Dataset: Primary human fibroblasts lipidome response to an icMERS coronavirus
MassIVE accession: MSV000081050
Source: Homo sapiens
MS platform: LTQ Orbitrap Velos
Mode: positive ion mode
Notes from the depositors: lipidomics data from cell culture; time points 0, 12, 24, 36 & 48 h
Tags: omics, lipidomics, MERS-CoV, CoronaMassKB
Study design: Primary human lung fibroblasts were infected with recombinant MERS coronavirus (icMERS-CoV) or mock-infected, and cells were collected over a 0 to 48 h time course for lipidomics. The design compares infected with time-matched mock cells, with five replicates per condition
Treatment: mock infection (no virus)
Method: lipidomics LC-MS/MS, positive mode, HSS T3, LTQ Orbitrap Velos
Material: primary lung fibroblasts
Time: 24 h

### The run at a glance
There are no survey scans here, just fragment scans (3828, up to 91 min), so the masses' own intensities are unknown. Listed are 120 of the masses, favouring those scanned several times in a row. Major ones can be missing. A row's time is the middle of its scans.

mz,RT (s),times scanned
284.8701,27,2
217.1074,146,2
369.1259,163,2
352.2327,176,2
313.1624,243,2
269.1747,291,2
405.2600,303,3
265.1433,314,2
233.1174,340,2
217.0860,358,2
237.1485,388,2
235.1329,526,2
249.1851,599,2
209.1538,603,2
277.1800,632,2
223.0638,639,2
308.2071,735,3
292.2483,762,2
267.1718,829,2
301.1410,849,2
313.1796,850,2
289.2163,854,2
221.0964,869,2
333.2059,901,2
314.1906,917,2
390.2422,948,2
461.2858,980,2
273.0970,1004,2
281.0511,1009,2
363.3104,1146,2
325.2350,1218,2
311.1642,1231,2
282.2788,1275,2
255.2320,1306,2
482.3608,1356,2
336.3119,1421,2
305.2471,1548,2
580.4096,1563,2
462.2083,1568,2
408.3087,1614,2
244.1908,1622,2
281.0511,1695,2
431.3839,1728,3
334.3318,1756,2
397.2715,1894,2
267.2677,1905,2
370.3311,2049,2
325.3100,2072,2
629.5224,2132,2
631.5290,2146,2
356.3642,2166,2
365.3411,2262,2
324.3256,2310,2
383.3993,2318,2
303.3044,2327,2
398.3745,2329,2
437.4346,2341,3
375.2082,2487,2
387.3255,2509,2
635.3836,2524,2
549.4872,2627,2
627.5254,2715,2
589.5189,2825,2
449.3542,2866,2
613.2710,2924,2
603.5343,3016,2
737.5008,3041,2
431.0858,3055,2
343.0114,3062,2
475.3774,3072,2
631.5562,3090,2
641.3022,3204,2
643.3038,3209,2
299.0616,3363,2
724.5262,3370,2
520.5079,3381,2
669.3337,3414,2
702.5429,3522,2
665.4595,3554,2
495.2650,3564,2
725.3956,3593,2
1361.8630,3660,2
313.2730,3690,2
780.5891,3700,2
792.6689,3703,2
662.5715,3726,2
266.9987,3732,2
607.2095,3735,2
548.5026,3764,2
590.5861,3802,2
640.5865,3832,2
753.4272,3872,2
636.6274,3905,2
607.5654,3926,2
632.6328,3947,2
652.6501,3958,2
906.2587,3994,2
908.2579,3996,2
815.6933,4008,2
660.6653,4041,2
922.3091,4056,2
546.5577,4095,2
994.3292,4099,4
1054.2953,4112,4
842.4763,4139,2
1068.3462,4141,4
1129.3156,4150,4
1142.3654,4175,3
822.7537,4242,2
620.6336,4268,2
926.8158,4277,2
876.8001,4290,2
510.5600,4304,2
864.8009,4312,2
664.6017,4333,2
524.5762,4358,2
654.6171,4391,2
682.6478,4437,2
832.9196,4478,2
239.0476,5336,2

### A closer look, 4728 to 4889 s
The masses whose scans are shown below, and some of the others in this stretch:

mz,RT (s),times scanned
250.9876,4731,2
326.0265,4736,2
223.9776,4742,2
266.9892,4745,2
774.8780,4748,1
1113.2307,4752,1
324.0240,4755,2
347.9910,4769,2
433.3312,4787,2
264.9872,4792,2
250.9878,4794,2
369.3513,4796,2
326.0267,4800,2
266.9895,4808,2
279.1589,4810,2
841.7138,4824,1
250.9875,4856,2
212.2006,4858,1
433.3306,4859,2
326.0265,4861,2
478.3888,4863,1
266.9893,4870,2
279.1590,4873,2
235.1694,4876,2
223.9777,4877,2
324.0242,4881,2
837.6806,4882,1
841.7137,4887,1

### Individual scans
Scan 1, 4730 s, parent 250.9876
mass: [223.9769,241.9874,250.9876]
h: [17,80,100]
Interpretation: Likely inorganic or metal-containing ion. Confidence 0.80.

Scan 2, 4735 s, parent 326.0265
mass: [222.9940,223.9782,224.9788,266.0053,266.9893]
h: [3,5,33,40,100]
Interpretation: Neutral losses: C2H4O2 to 266.0053. Tentative formulas, best first: C12H12N3O4S2+ 0.82. Top candidate: [M+H]+ of C12H11N3O4S2. Assuming C12H12N3O4S2+: assigned ions: 266.9893 C10H7N2O3S2+, 266.0053 C10H8N3O2S2+, 224.9788 C8H5N2O2S2+, 223.9782 C4H6N3O4S2+.

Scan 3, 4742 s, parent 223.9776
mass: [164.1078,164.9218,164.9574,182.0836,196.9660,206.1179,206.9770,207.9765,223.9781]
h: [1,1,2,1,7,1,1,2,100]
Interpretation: Likely inorganic or metal-containing ion. Confidence 0.80.

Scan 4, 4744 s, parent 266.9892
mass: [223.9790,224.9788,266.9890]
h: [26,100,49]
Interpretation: Likely inorganic or metal-containing ion. Confidence 0.80.

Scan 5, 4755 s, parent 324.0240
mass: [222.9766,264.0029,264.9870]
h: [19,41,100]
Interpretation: Neutral losses: C2H4O2 to 264.0029. Tentative formulas, best first: C11H12NNaO7P+ 0.25.

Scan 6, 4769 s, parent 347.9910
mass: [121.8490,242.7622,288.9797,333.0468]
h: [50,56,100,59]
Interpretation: Likely inorganic or metal-containing ion. Confidence 0.65.

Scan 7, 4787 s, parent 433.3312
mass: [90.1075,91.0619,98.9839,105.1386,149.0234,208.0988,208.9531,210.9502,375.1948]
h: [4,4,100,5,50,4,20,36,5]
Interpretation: Tentative composition C27H45O4+. A better scan would help confirm this. Some main peaks are unassigned, so the spectrum may be mixed.

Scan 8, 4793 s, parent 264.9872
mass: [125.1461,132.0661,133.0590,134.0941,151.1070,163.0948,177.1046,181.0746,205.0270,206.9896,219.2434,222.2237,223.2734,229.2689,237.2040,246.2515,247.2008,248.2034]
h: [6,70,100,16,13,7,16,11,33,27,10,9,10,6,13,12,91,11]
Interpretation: Not annotated.

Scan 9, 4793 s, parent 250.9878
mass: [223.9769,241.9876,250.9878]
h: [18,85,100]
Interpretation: Likely inorganic or metal-containing ion. A better scan would help confirm this. Confidence 0.78.

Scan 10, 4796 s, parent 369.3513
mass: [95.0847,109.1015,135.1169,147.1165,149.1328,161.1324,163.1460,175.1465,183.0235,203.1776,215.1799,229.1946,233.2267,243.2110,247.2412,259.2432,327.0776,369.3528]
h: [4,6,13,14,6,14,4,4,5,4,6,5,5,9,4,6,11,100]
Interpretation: [M+H-H2O]+ of C27H46O; probably Cholesterol, CC(C)CCCC(C)C1CCC2C3CC=C4CC(O)CCC4(C)C3CCC12C or a near isomer. Confidence 0.81. Class: Steroids and steroid derivatives.
Candidates, with the chance of each: Cholesterol, CC(C)CCCC(C)C1CCC2C3CC=C4CC(O)CCC4(C)C3CCC12C as [M+H-H2O]+: 17%; CCCCCCC(C)C1CCC2C3CC=C4CC(O)CCC4(C)C3CCC12C as [M+H-H2O]+: 8%; 5beta-Cholestane-3alpha,12alpha-diol, CC(C)CCCC(C)C1CCC2C3CCC4CC(O)CCC4(C)C3CC(O)C12C as [M+H-2H2O]+: 8%; 5beta-cholestane-3alpha,7alpha-diol, CC(C)CCCC(C)C1CCC2C3C(O)CC4CC(O)CCC4(C)C3CCC12C as [M+H-2H2O]+: 6%; 5-beta-cholestan-3-beta,6-beta-diol, CC(C)CCCC(C)C1CCC2C3CC(O)C4CC(O)CCC4(C)C3CCC12C as [M+H-2H2O]+: 4%; none of these: 57%
Peak assignments: 95.0847 = C7H11+; 109.1015 = C8H13+; 135.1169 = C10H15+; 147.1165 = C11H15+; 149.1328 = C11H17+; 161.1324 = C12H17+; 215.1799 = C16H23+; 229.1946 = C17H25+; 233.2267 = C17H29+; 243.2110 = C18H27+; 247.2412 = C18H31+; 369.3528 = C27H45+ precursor

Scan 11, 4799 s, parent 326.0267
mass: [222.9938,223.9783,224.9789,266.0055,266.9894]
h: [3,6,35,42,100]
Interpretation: Neutral losses: C2H4O2 to 266.0055. Tentative formulas, best first: C12H12N3O4S2+ 0.47; C14H7F3NO5+ 0.35.

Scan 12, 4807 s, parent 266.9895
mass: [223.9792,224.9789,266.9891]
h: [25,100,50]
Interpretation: Likely inorganic or metal-containing ion. Confidence 0.80.

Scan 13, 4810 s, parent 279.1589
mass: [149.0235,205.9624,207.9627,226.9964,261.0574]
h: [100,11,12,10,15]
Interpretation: C16H23O4+; most likely C16H22O4 as [M+H]+. No structure assigned. Confidence 0.78. Class: Benzene and substituted derivatives.
Candidates for C16H22O4 [M+H]+, with the chance of each: Octyl hydrogen phthalate, CCCCCCCCOC(=O)c1ccccc1C(=O)O: 28%; Diisobutyl phthalate, CC(C)COC(=O)c1ccccc1C(=O)OCC(C)C: 7%; Dibutyl phthalate, CCCCOC(=O)c1ccccc1C(=O)OCCCC: 6%; none of these: 59%
Peak assignments: 149.0235 = C8H5O3+

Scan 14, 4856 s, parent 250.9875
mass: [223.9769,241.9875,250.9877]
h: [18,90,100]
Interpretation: Likely inorganic or metal-containing ion. A better scan would help confirm this. Confidence 0.78.

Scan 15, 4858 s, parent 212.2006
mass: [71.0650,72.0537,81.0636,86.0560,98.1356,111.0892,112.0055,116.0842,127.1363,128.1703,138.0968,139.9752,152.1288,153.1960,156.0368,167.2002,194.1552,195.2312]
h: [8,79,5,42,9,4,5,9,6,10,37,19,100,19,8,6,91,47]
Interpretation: Tentative composition C13H26NO+. Some main peaks are unassigned, so the spectrum may be mixed.

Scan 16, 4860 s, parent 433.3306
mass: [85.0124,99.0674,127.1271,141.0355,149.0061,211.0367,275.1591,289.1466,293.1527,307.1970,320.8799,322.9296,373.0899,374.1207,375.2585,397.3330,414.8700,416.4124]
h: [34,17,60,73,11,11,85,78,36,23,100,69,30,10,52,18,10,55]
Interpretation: Tentative composition C27H45O4+. Some main peaks are unassigned, so the spectrum may be mixed.

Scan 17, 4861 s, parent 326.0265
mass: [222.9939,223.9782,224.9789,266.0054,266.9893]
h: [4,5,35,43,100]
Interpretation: Neutral losses: C2H4O2 to 266.0054. Tentative formulas, best first: C12H12N3O4S2+ 0.78. Top candidate: [M+H]+ of C12H11N3O4S2. Assuming C12H12N3O4S2+: assigned product ions: 266.9893 C10H7N2O3S2+, 266.0054 C10H8N3O2S2+, 224.9789 C8H5N2O2S2+, 223.9782 C4H6N3O4S2+.

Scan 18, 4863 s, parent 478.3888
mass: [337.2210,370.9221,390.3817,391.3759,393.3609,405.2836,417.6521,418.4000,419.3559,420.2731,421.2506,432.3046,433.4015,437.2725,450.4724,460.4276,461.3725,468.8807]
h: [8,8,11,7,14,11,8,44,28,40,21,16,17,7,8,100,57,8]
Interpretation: Tentative composition C29H52NO4+. A better scan would help confirm this. Some main peaks are unassigned, so the spectrum may be mixed.

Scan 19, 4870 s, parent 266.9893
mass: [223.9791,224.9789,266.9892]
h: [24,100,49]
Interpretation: Likely inorganic or metal-containing ion. Confidence 0.80.

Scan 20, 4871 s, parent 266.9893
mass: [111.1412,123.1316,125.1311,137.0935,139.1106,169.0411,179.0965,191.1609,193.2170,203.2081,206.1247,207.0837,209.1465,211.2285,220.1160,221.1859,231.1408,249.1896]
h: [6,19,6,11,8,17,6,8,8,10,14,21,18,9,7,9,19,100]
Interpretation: Likely inorganic or metal-containing ion. A better scan would help confirm this. Confidence 0.78.

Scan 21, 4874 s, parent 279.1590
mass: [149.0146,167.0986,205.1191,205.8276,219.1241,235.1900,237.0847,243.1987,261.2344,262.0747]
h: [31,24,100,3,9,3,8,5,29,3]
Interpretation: Ion formula C16H23O4+; adduct and structure open. A better scan would help confirm this. Some main peaks are unassigned, so the spectrum may be mixed.

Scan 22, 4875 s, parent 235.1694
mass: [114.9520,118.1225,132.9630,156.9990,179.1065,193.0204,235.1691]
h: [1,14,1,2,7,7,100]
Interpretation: Neutral losses: C4H8 to 179.1065.

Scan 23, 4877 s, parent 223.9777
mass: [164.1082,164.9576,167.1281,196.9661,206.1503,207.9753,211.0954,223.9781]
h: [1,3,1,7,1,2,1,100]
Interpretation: Likely inorganic or metal-containing ion. Confidence 0.80.

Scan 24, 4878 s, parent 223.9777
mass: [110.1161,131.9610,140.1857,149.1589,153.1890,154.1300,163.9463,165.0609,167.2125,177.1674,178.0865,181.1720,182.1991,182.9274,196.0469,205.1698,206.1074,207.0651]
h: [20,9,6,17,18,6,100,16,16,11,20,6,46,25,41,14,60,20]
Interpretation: Likely inorganic or metal-containing ion. A better scan would help confirm this. Confidence 0.78.

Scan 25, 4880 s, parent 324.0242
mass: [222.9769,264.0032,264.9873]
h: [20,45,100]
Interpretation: Neutral losses: C2H4O2 to 264.0032. Tentative formulas, best first: C8H16KNO8P+ 0.09.

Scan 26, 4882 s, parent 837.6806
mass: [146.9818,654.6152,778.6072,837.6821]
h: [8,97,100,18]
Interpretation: Probably SM 42:1;O2, C47H95N2O6P, as [M+Na]+. Confidence 0.80.
Peak assignments: 146.9818 = C2H5NaO4P+; 778.6072 = C44H86NNaO6P+; 837.6821 = C47H95N2NaO6P+ precursor

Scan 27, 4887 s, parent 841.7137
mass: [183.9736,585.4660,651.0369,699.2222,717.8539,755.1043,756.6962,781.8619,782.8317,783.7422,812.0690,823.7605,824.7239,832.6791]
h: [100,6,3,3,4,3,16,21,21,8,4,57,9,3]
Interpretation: Tentative composition C49H98N2O6P+. A better scan would help confirm this.

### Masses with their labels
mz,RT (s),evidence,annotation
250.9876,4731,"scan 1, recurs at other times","probably an inorganic or metal-containing ion (perhaps background, or a peak's tail)"
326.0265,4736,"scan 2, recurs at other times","unknown (perhaps background, or a peak's tail)"
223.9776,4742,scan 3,probably an inorganic or metal-containing ion
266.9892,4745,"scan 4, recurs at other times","probably an inorganic or metal-containing ion (perhaps background, or a peak's tail)"
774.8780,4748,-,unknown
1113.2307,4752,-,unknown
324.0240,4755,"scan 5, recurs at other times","unknown (perhaps background, or a peak's tail)"
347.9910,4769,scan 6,probably an inorganic or metal-containing ion
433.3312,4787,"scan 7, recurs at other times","tentatively C27H45O4+ (the spectrum may be mixed) (perhaps background, or a peak's tail)"
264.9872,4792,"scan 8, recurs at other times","unknown (perhaps background, or a peak's tail)"
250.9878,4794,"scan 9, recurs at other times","probably an inorganic or metal-containing ion (perhaps background, or a peak's tail)"
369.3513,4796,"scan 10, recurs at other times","likely Cholesterol or an isomer, C27H46O [M+H-H2O]+ (perhaps background, or a peak's tail)"
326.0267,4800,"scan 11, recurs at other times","unknown (perhaps background, or a peak's tail)"
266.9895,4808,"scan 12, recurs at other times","probably an inorganic or metal-containing ion (perhaps background, or a peak's tail)"
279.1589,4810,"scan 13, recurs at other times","probably C16H22O4 [M+H]+ (perhaps background, or a peak's tail)"
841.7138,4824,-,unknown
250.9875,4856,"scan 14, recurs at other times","probably an inorganic or metal-containing ion (perhaps background, or a peak's tail)"
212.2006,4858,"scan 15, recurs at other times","tentatively C13H26NO+ (the spectrum may be mixed) (perhaps background, or a peak's tail)"
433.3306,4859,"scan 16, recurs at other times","tentatively C27H45O4+ (the spectrum may be mixed) (perhaps background, or a peak's tail)"
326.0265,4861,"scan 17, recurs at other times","unknown (perhaps background, or a peak's tail)"
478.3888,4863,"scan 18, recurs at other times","tentatively C29H52NO4+ (the spectrum may be mixed) (perhaps background, or a peak's tail)"
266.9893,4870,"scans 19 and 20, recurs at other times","probably an inorganic or metal-containing ion (perhaps background, or a peak's tail)"
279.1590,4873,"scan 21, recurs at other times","probably C16H23O4+ (the spectrum may be mixed) (perhaps background, or a peak's tail)"
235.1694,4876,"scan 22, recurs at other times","unknown (perhaps background, or a peak's tail)"
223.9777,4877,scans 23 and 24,probably an inorganic or metal-containing ion
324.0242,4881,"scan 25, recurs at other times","unknown (perhaps background, or a peak's tail)"
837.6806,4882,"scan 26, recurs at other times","likely SM 42:1;O2, C47H95N2O6P [M+Na]+ (perhaps background, or a peak's tail)"
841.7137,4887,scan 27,tentatively C49H98N2O6P+